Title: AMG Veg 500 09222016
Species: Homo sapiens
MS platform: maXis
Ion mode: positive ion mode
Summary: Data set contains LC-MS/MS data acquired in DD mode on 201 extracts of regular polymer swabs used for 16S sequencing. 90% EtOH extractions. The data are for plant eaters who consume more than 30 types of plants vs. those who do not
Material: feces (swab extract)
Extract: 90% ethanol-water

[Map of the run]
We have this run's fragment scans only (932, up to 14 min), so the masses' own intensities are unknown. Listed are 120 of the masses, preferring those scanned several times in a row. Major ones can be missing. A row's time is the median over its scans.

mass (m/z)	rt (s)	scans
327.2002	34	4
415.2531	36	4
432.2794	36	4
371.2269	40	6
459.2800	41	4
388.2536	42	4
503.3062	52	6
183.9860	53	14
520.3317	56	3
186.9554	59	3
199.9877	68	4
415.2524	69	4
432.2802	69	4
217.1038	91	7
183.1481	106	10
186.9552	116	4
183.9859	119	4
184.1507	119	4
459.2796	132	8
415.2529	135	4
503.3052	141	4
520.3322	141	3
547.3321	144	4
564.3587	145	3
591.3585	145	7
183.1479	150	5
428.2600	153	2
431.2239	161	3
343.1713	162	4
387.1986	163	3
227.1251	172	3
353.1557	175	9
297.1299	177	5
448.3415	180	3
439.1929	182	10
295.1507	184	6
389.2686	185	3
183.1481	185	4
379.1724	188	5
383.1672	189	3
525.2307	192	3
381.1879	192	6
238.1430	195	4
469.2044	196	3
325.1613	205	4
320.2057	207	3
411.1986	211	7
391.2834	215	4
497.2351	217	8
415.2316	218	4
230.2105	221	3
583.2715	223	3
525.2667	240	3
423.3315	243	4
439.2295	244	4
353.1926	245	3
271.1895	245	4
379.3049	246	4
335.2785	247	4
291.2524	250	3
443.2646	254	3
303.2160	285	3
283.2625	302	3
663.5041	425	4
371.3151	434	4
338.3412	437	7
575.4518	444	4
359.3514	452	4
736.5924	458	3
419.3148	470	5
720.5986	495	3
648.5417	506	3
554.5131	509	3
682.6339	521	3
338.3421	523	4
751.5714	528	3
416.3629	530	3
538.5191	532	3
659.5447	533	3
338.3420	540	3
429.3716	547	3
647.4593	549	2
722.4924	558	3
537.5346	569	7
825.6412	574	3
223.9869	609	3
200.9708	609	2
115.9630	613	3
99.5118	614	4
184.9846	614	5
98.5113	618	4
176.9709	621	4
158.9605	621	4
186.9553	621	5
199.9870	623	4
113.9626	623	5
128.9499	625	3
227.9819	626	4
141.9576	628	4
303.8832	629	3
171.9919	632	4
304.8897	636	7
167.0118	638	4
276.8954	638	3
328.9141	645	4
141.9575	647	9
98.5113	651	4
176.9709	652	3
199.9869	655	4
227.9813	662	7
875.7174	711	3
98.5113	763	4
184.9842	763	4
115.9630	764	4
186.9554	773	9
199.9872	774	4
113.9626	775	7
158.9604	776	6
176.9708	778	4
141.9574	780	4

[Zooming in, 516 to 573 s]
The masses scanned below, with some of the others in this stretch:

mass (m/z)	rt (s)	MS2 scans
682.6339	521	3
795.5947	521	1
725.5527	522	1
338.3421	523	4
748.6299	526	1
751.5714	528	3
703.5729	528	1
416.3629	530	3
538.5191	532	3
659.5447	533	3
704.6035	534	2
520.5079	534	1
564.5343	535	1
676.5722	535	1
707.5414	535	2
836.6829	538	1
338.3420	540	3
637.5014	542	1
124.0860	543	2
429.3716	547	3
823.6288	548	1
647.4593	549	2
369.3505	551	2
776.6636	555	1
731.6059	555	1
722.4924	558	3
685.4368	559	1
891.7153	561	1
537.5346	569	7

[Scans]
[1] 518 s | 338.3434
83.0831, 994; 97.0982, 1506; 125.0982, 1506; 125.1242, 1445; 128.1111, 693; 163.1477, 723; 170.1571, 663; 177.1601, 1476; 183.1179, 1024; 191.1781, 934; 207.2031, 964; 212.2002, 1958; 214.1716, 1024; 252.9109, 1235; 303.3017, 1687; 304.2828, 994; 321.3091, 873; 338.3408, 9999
Best ion formula, uncertain: C22H44NO+. This scan alone may not settle the call.

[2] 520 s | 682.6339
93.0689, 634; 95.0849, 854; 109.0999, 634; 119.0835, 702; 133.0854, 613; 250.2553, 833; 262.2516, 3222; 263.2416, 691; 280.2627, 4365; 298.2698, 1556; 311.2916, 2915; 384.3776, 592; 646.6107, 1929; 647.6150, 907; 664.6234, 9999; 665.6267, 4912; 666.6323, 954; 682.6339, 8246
No formula scored well. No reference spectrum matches.

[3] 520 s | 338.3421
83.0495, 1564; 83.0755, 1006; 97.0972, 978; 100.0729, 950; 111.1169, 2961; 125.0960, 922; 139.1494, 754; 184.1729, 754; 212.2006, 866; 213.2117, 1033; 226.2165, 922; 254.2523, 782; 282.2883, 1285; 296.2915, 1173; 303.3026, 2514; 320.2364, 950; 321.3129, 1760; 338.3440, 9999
Neutral losses: NH3 to 321.3129, H2O + NH3 to 303.3026, C3H6 to 296.2915. No formula scored well. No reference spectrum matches.

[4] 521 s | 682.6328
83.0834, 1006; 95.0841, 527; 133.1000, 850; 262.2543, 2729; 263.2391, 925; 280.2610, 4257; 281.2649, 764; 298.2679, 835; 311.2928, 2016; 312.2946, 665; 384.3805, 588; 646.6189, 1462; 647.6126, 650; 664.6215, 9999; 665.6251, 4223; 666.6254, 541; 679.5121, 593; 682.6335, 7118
Candidate ion formulas, none certain: C42H84NO5+, score 0.94. If right, neutral C42H83NO5, [M+H]+. Assuming C42H84NO5+: assigned ions: 664.6215 C42H82NO4+, 384.3805 C24H50NO2+, 311.2928 C20H39O2+, 280.2610 C18H34NO+, 133.1000 C10H13+, 95.0841 C7H11+. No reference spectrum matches.

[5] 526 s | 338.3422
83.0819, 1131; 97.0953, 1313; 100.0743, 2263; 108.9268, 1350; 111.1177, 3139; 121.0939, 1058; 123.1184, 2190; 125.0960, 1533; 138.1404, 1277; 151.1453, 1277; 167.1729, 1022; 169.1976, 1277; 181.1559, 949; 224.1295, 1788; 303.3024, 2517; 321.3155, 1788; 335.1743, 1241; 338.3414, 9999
Neutral losses: H2O + NH3 to 303.3024. No formula scored well. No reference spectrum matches.

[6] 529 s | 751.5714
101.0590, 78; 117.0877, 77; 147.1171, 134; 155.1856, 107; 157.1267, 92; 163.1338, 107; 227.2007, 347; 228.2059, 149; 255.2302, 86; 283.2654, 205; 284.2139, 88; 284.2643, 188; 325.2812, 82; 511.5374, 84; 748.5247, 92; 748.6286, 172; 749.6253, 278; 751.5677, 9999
No formula scored well. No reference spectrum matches.

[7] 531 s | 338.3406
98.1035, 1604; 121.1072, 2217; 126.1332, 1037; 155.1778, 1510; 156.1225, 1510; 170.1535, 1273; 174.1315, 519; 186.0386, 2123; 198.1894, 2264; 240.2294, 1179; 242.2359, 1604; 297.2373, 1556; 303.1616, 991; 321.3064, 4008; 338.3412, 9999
No formula scored well. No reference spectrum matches.

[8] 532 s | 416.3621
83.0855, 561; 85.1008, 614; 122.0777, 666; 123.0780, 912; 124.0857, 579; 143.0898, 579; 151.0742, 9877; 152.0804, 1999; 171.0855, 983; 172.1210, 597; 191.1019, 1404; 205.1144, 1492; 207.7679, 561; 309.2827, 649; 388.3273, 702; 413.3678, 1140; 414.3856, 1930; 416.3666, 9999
No formula scored well. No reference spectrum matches.

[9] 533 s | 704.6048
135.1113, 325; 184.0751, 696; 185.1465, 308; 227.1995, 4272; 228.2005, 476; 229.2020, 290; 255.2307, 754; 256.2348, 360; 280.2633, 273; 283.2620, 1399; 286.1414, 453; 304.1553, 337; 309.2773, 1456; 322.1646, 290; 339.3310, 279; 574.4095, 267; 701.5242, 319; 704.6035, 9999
No formula scored well. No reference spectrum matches.

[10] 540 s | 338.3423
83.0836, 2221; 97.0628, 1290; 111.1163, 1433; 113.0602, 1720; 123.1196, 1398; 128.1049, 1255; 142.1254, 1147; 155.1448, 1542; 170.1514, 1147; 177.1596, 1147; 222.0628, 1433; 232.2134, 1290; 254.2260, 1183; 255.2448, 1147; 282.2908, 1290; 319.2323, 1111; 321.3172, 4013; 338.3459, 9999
No formula scored well. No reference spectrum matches.

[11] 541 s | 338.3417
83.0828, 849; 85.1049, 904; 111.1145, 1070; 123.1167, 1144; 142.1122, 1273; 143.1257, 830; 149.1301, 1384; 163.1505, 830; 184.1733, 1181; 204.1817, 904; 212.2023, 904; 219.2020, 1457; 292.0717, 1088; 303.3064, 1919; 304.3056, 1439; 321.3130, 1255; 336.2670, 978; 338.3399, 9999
Best ion formula, uncertain: C22H44NO+.

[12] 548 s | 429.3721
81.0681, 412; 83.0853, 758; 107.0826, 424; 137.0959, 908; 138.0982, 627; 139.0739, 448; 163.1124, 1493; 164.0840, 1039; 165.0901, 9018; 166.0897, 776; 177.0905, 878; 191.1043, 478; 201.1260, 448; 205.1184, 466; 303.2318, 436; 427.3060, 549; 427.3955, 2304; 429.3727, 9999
Candidate ion formulas, none certain: C29H49O2+, score 0.76. Assuming C29H49O2+: fragment formulas: 201.1260 C14H17O+, 191.1043 C12H15O2+, 177.0905 C11H13O2+, 165.0901 C10H13O2+, 139.0739 C8H11O2+, 137.0959 C9H13O+, 83.0853 C6H11+. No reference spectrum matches.

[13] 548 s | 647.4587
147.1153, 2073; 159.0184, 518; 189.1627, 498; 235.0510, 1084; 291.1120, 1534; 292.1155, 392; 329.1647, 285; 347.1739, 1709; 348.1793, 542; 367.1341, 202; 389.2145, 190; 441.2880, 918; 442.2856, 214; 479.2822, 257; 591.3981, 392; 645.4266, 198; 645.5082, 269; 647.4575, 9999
Tentatively Irgafos 168, CC(C)(C)c1ccc(OP(Oc2ccc(C(C)(C)C)cc2C(C)(C)C)Oc2ccc(C(C)(C)C)cc2C(C)(C)C)c(C(C)(C)C)c1 (C42H63O3P, [M+H]+). Likely class: Benzene and substituted derivatives.
Annotated peaks:
  m/z 147.1153 C11H15+
  m/z 159.0184 C6H8O3P+
  m/z 189.1627 C14H21+
  m/z 291.1120 C16H20O3P+
  m/z 347.1739 C20H28O3P+
  m/z 647.4575 precursor
Chance of each structure for C42H63O3P [M+H]+:
  Irgafos 168, CC(C)(C)c1ccc(OP(Oc2ccc(C(C)(C)C)cc2C(C)(C)C)Oc2ccc(C(C)(C)C)cc2C(C)(C)C)c(C(C)(C)C)c1, p=0.65
  tris[2-tert-butyl-4-(2-methylpropyl)phenyl] phosphite, CC(C)Cc1ccc(OP(Oc2ccc(CC(C)C)cc2C(C)(C)C)Oc2ccc(CC(C)C)cc2C(C)(C)C)c(C(C)(C)C)c1, p=0.03
  not listed, p=0.32

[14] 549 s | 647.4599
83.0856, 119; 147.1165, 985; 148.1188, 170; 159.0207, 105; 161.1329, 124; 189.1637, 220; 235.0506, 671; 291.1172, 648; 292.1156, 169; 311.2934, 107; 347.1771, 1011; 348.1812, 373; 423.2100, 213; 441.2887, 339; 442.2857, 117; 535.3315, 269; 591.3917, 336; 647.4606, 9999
Neutral losses: C4H8 to 591.3917. No formula scored well. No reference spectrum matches.

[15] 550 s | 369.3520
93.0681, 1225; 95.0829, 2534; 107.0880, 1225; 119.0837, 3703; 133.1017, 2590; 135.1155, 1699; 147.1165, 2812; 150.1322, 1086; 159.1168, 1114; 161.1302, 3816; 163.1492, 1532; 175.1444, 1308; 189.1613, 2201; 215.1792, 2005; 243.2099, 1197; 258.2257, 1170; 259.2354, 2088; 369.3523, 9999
No formula scored well. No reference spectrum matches.

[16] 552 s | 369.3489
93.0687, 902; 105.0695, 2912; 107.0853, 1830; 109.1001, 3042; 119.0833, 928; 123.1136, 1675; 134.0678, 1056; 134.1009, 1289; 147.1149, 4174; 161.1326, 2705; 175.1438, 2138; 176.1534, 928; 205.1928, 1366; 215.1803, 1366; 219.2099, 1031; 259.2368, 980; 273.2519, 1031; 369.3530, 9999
Candidate ion formulas, none certain: C22H45N2O2+, score 0.10. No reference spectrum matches.

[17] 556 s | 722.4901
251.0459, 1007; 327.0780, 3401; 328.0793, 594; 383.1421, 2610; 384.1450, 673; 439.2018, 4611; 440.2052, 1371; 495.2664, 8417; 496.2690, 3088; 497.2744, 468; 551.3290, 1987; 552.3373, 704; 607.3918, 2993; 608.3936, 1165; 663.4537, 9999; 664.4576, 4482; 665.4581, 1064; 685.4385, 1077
Best ion formula, uncertain: C44H69NO5P+.

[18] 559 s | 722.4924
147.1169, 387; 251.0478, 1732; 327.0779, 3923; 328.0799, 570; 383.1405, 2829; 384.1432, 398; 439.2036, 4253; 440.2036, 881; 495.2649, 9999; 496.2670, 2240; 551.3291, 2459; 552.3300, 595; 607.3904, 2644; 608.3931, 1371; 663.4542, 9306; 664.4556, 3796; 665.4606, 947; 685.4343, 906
Best ion formula, uncertain: C44H69NO5P+.

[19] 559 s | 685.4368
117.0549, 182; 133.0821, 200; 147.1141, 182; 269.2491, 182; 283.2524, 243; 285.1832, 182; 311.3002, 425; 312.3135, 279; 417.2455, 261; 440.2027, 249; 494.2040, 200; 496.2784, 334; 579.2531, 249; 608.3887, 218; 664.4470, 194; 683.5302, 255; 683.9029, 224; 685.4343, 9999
Best ion formula, uncertain: C42H63NaO4P+. This ion alone may not settle the call.

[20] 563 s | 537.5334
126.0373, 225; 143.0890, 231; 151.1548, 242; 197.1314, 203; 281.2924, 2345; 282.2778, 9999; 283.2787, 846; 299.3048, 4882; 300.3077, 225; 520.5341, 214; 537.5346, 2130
[M+H]+ of C34H68N2O2; a weak lead is N-[2-(hexadecanoylamino)ethyl]hexadecanamide, CCCCCCCCCCCCCCCC(=O)NCCNC(=O)CCCCCCCCCCCCCCC or something close to it. Likely class: Fatty Acyls.
Annotated peaks:
  m/z 281.2924 C18H37N2+
  m/z 282.2778 C18H36NO+
  m/z 299.3048 C18H39N2O+
  m/z 537.5346 precursor

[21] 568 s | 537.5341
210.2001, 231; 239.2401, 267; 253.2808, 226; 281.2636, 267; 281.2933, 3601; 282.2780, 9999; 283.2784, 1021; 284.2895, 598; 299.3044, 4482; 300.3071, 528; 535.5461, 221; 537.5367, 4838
[M+H]+ of C34H68N2O2; a weak lead is N-[2-(hexadecanoylamino)ethyl]hexadecanamide, CCCCCCCCCCCCCCCC(=O)NCCNC(=O)CCCCCCCCCCCCCCC or something close to it. Likely class: Fatty Acyls. This scan alone may not settle the call.
Annotated peaks:
  m/z 281.2933 C18H37N2+
  m/z 282.2780 C18H36NO+
  m/z 299.3044 C18H39N2O+
  m/z 537.5367 precursor

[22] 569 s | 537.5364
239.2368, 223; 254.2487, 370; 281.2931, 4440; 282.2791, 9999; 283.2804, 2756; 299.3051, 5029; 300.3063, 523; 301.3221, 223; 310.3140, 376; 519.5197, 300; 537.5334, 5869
Best ion formula, uncertain: C34H69N2O2+. This scan alone may not settle the call.

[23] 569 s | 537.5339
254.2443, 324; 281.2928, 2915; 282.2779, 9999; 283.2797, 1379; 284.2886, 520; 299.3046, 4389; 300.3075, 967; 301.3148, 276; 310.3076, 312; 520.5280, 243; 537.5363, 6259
Candidate ion formulas, none certain: C34H69N2O2+, score 0.66. If right, neutral C34H68N2O2, [M+H]+. Assuming C34H69N2O2+: assigned product ions: 299.3046 C18H39N2O+, 282.2779 C18H36NO+, 281.2928 C18H37N2+. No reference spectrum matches.

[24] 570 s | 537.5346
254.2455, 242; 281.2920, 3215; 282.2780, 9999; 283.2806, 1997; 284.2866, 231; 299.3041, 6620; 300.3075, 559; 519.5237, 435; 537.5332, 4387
[M+H]+ of C34H68N2O2; a weak lead is N-[2-(hexadecanoylamino)ethyl]hexadecanamide, CCCCCCCCCCCCCCCC(=O)NCCNC(=O)CCCCCCCCCCCCCCC or something close to it. Likely class: Fatty Acyls.
Annotated peaks:
  m/z 281.2920 C18H37N2+
  m/z 282.2780 C18H36NO+
  m/z 299.3041 C18H39N2O+
  m/z 537.5332 precursor

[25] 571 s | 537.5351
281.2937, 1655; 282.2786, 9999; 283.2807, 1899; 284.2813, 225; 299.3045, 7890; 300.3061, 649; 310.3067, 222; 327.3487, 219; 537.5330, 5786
Best ion formula, uncertain: C34H69N2O2+. This scan alone may not settle the call.

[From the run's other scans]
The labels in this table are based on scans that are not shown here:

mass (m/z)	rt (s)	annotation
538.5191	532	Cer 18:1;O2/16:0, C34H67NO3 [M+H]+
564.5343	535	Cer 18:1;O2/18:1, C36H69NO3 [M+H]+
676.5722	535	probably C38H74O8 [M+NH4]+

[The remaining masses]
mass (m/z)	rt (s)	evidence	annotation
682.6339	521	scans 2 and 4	unknown
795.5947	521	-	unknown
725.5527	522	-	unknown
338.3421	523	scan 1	tentatively C22H44NO+
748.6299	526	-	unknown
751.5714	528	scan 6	unknown
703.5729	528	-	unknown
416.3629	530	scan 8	unknown
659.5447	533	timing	probably [M+H]+ of the molecule that gives 676.5722 (C38H74O8)
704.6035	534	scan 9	unknown
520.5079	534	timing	probably [M+H-H2O]+ of the molecule that gives 538.5191 (Cer 18:1;O2/16:0)
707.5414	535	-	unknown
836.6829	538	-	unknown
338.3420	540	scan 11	tentatively C22H44NO+
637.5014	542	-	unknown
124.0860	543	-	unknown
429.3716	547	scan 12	unknown
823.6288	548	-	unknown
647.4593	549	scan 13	tentatively Irgafos 168, C42H63O3P [M+H]+, usually a lab contaminant
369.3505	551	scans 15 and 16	unknown
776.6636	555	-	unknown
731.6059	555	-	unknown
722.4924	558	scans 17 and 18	tentatively C44H69NO5P+
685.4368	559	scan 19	tentatively C42H63NaO4P+
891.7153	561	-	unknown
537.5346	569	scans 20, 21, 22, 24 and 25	tentatively N-[2-(hexadecanoylamino)ethyl]hexadecanamide or an isomer, C34H68N2O2 [M+H]+, usually a lab contaminant

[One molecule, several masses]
- At 532 s, 2 masses probably come from one molecule, Cer 18:1;O2/16:0 (C34H67NO3): 538.5191 [M+H]+ and 520.5079 [M+H-H2O]+.
- At 535 s, 2 masses probably come from one molecule, C38H74O8: 676.5722 [M+NH4]+ and 659.5447 [M+H]+.